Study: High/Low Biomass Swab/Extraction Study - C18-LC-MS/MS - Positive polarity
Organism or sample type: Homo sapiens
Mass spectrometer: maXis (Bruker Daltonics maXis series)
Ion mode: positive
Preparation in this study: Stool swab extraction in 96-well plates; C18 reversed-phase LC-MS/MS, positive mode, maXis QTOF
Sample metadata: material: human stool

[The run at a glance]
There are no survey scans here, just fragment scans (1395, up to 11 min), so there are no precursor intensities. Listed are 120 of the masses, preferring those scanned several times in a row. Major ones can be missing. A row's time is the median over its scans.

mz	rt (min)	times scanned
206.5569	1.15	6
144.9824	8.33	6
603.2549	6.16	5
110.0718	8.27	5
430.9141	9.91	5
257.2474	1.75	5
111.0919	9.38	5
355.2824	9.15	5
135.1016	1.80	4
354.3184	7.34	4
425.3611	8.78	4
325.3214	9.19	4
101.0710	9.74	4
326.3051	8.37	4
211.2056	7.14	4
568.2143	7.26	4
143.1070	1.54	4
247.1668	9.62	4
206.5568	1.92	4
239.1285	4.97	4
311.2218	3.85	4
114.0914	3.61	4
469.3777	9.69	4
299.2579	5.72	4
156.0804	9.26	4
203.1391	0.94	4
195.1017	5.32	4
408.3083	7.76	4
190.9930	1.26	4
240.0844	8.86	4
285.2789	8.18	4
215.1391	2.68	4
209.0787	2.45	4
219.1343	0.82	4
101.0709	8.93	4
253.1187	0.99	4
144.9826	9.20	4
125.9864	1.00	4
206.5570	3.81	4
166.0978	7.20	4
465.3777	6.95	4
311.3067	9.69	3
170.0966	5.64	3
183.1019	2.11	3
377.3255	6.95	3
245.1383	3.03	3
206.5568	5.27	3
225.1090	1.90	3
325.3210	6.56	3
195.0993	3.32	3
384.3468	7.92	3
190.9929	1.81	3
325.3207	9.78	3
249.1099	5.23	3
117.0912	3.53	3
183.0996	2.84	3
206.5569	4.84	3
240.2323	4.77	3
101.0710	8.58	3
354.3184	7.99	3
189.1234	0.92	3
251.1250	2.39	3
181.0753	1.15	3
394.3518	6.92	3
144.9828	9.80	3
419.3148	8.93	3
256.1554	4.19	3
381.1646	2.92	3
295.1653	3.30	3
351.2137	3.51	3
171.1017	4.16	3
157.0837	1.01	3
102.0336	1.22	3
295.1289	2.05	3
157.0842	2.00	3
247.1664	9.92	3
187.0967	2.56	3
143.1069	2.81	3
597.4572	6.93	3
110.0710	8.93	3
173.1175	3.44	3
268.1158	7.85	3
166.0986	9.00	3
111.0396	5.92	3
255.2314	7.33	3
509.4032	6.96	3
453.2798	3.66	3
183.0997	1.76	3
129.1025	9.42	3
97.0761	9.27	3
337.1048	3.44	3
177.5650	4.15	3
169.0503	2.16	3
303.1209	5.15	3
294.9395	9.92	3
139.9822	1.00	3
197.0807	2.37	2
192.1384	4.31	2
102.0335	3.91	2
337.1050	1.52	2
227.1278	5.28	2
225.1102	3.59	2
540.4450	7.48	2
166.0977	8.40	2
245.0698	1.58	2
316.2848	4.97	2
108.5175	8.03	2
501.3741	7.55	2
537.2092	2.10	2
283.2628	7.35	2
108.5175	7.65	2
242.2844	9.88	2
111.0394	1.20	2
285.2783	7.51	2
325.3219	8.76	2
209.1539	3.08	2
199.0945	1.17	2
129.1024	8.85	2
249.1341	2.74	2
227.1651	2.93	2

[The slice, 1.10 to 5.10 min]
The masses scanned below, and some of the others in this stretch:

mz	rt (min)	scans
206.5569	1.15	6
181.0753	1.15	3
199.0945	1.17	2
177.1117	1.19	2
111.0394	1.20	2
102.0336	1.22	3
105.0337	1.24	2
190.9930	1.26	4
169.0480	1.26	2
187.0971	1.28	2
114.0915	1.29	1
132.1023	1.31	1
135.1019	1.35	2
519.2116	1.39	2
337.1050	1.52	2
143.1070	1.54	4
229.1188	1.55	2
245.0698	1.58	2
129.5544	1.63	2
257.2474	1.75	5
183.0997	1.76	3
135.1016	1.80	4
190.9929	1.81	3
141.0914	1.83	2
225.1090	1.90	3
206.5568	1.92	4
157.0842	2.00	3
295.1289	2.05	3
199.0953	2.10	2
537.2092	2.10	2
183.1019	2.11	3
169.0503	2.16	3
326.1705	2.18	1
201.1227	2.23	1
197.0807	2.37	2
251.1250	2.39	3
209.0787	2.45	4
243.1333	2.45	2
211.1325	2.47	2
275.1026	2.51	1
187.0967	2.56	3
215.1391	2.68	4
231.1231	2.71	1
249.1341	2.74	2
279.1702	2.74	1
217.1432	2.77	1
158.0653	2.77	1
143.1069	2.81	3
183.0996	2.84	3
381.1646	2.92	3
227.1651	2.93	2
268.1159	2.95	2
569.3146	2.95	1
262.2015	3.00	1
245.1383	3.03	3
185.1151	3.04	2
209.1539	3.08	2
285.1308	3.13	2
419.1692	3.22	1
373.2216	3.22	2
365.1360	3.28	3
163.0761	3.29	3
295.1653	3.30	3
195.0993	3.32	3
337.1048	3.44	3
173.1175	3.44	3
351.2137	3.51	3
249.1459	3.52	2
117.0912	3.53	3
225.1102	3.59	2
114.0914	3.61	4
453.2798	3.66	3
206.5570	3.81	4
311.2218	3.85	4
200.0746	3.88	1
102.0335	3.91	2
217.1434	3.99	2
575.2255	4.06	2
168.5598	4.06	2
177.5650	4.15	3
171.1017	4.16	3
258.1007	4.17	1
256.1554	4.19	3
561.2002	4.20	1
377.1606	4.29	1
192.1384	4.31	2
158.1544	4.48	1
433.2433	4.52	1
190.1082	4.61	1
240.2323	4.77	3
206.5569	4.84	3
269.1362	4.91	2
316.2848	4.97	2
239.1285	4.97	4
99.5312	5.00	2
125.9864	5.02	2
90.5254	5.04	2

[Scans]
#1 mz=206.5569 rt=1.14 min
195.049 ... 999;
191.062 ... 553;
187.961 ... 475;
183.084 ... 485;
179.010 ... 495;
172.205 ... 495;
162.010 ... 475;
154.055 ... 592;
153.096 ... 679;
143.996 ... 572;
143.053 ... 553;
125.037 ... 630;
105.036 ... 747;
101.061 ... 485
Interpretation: Unassigned.

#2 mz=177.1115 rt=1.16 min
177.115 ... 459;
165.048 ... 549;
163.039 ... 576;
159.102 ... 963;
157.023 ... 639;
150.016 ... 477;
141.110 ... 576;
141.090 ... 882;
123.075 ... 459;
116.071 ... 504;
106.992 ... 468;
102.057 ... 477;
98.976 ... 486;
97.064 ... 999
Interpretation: Ion formula probably C8H17O4+. A better scan would help confirm this. Some main peaks are unassigned, so the spectrum may be mixed.

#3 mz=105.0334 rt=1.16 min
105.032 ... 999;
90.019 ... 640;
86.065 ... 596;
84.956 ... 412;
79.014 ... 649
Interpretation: Ion formula probably C7H5O+. A better scan would help confirm this. Some main peaks are unassigned, so the spectrum may be mixed.

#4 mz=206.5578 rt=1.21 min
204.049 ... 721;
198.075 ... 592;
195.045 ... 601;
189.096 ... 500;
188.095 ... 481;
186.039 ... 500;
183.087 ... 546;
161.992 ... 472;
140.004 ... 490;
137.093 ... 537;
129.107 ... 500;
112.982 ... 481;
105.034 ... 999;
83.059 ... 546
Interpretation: Not annotated.

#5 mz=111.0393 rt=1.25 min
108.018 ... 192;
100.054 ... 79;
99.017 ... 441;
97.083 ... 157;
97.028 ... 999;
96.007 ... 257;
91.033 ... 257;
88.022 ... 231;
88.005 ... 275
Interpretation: Mass differences fit HF to 91.033.

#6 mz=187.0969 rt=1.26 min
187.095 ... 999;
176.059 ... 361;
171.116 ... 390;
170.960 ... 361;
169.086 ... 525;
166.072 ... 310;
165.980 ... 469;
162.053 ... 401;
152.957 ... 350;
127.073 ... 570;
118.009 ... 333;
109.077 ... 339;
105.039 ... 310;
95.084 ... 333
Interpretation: Ion formula probably C9H15O4+. Some main peaks are unassigned, so the spectrum may be mixed.

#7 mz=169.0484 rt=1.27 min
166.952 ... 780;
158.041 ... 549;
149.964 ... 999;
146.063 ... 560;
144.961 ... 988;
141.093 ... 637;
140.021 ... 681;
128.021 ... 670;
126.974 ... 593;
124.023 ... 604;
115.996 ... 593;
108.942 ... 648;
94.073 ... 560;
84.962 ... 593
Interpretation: Ion formula probably C8H9O4+. A better scan would help confirm this. Some main peaks are unassigned, so the spectrum may be mixed.

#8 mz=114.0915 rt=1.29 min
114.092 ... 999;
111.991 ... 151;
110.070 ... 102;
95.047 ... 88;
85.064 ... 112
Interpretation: Ion formula C6H12NO+; adduct and structure open.

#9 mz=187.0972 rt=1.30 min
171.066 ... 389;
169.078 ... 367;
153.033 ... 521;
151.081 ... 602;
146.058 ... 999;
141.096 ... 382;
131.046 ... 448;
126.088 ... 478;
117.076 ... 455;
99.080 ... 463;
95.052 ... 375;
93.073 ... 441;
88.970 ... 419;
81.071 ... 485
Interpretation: Ion formula probably C9H15O4+. Another ion of the same compound would help confirm this. Some main peaks are unassigned, so the spectrum may be mixed.

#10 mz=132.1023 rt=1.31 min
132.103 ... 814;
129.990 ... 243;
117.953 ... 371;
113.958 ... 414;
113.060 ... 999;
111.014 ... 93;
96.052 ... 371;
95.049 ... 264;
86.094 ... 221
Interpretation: Ion formula probably C6H14NO2+. Some main peaks are unassigned, so the spectrum may be mixed.

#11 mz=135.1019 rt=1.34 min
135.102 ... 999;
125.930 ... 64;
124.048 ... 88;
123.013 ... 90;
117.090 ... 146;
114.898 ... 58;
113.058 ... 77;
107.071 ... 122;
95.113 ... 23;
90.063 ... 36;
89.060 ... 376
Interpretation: Ion C6H15O3+, likely [M+H]+ of C6H14O3; structure open. A better scan would help confirm this. (p = 0.86).
Peak formulas, by exact mass: m/z 135.102 C6H15O3+ (precursor); m/z 117.090 C6H13O2+; m/z 107.071 C4H11O3+; m/z 89.060 C4H9O2+
Candidates for C6H14O3 [M+H]+, with the chance of each: 35% 2-(2-Ethoxyethoxy)ethanol, CCOCCOCCO; 65% something else

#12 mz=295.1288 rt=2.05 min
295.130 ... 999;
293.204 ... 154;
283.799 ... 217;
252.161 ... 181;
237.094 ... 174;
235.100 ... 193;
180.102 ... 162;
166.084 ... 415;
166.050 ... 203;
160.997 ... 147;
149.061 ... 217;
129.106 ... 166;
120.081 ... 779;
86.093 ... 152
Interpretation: Ion formula C14H19N2O5+; adduct and structure open. A better scan would help confirm this.

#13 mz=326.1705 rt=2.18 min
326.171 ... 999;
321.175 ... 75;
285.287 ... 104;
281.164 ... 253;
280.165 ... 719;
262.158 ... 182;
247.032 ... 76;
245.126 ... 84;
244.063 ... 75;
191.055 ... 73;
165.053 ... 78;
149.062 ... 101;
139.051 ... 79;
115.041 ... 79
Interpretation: Tentative formulas, best first: C15H24N3O5+ 0.24. Mass differences fit CH2O2 to 280.165.

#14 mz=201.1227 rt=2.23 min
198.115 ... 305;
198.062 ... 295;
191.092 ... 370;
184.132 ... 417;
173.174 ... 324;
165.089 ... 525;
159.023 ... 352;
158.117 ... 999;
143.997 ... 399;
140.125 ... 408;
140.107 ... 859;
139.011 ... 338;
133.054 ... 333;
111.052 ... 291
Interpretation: Mass differences fit HNCO to 158.117.

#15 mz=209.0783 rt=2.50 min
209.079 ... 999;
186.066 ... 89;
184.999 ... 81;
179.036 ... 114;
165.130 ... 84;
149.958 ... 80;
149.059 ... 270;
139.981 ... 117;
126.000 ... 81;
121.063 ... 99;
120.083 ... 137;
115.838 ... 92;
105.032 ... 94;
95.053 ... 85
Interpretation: Ion formula probably C9H14NaO4+. A better scan would help confirm this.

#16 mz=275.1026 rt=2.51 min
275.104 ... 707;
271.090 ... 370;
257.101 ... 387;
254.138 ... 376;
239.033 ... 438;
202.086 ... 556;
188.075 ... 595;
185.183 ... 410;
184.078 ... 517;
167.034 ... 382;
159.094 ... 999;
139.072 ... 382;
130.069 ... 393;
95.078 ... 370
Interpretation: Unknown.

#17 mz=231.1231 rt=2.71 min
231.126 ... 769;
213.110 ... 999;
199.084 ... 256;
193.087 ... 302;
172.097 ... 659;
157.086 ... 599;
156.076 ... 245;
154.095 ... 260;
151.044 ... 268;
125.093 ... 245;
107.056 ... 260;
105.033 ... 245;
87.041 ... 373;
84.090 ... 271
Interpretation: Not annotated.

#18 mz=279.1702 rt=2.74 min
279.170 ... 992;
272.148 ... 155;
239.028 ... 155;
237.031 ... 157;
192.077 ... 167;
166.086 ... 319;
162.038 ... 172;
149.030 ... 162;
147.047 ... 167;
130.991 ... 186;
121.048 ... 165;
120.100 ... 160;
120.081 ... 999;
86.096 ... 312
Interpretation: Ion formula probably C15H23N2O3+.

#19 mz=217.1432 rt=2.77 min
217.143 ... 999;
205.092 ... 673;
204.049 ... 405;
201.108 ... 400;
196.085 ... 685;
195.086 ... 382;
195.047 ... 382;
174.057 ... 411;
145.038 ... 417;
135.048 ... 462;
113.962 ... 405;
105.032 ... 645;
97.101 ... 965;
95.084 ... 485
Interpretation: Ion formula probably C11H21O4+. Another ion of the same compound would help confirm this. Some main peaks are unassigned, so the spectrum may be mixed.

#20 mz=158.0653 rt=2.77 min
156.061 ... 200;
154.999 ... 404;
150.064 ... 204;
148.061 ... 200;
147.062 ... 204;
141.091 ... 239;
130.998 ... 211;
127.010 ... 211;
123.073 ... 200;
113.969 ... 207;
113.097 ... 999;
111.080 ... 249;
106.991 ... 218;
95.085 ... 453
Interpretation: No annotation.

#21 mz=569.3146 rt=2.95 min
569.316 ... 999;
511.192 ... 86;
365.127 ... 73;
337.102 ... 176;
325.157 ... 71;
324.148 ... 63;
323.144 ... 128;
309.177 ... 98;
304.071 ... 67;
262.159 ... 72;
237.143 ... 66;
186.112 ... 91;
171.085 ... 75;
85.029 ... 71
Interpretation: Ion formula probably C24H50NaO13+. Another ion of the same compound would help confirm this.

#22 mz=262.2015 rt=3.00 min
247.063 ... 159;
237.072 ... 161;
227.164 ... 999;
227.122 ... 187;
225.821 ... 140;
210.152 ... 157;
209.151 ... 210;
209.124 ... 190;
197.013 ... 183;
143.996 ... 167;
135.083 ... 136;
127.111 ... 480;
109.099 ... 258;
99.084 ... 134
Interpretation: Ion formula probably C13H28NO4+. Some main peaks are unassigned, so the spectrum may be mixed.

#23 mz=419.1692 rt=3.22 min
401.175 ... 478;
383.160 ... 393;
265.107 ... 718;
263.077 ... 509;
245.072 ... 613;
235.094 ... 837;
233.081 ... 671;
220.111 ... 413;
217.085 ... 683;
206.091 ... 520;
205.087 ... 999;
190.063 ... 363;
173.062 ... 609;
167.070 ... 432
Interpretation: Tentatively syringaresinol, COc1cc(C2OCC3C(c4cc(OC)c(O)c(OC)c4)OCC23)cc(OC)c1O (C22H26O8, [M+H]+). Some main peaks are unassigned, so the spectrum may be mixed.

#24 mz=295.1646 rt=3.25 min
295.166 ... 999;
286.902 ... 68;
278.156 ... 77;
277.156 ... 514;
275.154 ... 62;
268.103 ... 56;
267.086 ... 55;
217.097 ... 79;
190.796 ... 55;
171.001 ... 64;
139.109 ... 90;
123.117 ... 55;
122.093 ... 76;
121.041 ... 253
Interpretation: By mass alone: 123.117 C9H15+.

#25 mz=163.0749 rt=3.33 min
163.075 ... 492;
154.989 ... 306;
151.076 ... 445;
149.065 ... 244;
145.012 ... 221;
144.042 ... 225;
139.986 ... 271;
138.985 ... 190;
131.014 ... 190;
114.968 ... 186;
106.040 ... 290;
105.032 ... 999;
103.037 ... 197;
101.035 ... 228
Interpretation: Ion formula probably C10H11O2+. A better scan would help confirm this. Some main peaks are unassigned, so the spectrum may be mixed.

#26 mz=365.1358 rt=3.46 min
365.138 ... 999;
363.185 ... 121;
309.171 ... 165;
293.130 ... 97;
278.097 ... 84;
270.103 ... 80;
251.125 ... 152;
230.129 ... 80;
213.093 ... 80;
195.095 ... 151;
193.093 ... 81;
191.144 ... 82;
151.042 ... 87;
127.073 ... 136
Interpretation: Ion formula C20H22NaO5+; adduct and structure open. Another ion of the same compound would help confirm this.

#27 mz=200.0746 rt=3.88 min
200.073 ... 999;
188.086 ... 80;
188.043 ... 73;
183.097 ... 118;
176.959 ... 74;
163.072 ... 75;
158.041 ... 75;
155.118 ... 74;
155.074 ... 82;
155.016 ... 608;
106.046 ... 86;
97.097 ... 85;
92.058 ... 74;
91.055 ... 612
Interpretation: Ion formula C9H14NO2S+; adduct and structure open.

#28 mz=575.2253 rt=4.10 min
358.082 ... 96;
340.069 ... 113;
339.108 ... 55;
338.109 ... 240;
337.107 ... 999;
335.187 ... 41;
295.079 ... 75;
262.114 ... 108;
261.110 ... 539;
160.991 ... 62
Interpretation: Ion formula probably C31H36NaO9+. (p = 0.60).
Peak formulas, by exact mass: m/z 335.187 C19H27O5+

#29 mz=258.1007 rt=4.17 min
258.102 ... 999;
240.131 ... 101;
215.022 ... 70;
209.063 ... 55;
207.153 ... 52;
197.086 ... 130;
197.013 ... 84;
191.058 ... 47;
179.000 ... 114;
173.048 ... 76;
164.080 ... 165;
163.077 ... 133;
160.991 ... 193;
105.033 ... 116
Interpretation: Not annotated.

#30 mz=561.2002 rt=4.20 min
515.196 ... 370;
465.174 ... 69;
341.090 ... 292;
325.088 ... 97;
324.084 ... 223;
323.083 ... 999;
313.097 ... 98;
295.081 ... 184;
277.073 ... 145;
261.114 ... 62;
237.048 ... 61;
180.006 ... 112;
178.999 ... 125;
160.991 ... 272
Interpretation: Tentative formulas, best first: C28H34ClN2O8+ 0.08. Mass differences fit CH2O2 to 515.196.

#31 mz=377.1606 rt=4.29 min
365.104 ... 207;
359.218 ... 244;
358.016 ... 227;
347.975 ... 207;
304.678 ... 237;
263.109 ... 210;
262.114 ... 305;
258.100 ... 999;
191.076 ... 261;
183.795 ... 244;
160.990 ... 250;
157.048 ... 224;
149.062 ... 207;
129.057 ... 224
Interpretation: No confident match or formula.

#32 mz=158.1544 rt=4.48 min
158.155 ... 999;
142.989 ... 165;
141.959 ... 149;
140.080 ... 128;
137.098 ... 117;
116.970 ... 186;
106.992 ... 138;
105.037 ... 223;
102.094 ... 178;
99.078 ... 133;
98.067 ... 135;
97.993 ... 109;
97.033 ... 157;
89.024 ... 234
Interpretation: Ion formula probably C9H20NO+. A better scan would help confirm this. Some main peaks are unassigned, so the spectrum may be mixed.

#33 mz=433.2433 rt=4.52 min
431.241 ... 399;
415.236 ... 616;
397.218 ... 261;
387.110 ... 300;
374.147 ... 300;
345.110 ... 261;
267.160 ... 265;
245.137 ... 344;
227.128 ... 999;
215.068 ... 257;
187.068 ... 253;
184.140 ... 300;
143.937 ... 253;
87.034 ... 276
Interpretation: Ion formula C21H37O9+; adduct and structure open. A better scan would help confirm this. Some main peaks are unassigned, so the spectrum may be mixed.

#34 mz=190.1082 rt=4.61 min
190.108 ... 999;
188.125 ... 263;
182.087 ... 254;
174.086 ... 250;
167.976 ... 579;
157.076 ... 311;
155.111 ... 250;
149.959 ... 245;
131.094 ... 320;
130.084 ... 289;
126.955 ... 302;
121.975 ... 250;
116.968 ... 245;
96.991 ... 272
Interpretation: Ion formula probably C8H16NO4+. A better scan would help confirm this. Some main peaks are unassigned, so the spectrum may be mixed.

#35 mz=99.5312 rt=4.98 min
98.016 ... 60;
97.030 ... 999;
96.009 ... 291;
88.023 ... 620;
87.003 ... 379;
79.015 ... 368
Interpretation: Unknown.

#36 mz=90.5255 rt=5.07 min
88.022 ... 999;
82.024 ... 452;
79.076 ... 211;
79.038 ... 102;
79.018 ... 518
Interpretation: No confident match or formula.

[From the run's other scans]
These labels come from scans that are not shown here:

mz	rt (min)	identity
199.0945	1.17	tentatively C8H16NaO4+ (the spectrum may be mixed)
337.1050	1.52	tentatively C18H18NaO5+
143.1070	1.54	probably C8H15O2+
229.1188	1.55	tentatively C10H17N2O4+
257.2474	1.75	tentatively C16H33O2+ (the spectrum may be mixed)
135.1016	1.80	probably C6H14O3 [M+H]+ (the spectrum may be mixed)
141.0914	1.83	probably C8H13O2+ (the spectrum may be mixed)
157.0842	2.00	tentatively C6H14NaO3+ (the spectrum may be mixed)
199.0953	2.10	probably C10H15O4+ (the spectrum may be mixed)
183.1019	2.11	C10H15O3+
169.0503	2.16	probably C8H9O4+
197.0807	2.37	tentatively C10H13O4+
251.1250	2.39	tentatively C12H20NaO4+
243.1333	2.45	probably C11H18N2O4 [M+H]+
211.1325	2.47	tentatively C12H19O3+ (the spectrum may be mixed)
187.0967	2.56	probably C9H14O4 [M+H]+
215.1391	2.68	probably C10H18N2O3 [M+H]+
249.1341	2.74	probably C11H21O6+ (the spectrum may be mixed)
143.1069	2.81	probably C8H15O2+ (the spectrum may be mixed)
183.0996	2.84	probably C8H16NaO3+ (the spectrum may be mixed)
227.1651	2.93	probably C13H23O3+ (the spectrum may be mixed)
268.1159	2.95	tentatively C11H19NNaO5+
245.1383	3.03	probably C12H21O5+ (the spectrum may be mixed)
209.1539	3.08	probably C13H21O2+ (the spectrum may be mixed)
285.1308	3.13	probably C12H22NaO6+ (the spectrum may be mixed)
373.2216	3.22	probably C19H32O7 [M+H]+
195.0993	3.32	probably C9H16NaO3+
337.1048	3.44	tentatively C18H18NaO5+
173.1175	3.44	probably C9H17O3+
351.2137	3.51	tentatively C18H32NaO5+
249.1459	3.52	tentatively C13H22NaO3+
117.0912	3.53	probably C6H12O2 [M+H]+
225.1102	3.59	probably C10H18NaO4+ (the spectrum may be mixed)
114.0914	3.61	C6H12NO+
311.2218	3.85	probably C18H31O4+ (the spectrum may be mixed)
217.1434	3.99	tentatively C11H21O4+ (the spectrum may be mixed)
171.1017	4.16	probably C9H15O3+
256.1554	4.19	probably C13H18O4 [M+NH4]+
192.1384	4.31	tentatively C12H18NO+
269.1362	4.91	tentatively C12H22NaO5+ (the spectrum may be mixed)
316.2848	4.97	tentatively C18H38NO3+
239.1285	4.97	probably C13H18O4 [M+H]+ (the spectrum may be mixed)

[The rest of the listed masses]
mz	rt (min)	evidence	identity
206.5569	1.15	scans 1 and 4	unknown
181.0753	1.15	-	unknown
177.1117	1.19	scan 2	tentatively C8H17O4+ (the spectrum may be mixed)
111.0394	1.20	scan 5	unknown
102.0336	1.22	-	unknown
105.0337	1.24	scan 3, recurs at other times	tentatively C7H5O+ (the spectrum may be mixed) (perhaps background, or a peak's tail)
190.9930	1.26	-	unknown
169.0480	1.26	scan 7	tentatively C8H9O4+ (the spectrum may be mixed)
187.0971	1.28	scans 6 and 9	tentatively C9H15O4+ (the spectrum may be mixed)
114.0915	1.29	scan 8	probably C6H12NO+
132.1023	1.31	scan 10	tentatively C6H14NO2+ (the spectrum may be mixed)
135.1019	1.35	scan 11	probably C6H14O3 [M+H]+
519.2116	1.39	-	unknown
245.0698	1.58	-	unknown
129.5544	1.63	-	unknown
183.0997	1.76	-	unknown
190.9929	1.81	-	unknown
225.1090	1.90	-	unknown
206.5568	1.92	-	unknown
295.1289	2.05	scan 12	probably C14H19N2O5+
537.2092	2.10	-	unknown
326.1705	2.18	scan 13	unknown
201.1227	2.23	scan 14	unknown
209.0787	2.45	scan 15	tentatively C9H14NaO4+
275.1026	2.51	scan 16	unknown
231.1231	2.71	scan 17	unknown
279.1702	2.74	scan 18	tentatively C15H23N2O3+
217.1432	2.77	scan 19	tentatively C11H21O4+ (the spectrum may be mixed)
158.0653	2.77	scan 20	unknown
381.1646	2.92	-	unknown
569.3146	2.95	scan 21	tentatively C24H50NaO13+
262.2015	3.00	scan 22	tentatively C13H28NO4+ (the spectrum may be mixed)
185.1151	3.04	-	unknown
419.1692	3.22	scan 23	tentatively syringaresinol, C22H26O8 [M+H]+ (the spectrum may be mixed)
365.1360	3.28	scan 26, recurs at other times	probably C20H22NaO5+ (perhaps background, or a peak's tail)
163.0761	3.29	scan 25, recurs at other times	tentatively C10H11O2+ (the spectrum may be mixed) (perhaps background, or a peak's tail)
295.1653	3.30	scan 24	unknown
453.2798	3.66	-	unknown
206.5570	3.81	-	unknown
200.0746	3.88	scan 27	probably C9H14NO2S+
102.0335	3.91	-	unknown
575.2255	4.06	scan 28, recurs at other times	tentatively C31H36NaO9+ (perhaps background, or a peak's tail)
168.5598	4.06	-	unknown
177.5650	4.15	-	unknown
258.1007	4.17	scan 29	unknown
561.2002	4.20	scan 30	unknown
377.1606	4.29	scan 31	unknown
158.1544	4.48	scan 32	tentatively C9H20NO+ (the spectrum may be mixed)
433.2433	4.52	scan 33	probably C21H37O9+ (the spectrum may be mixed)
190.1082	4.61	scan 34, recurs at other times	tentatively C8H16NO4+ (the spectrum may be mixed) (perhaps background, or a peak's tail)
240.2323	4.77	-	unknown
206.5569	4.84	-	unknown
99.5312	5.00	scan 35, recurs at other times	unknown (perhaps background, or a peak's tail)
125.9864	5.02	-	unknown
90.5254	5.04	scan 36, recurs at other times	unknown (perhaps background, or a peak's tail)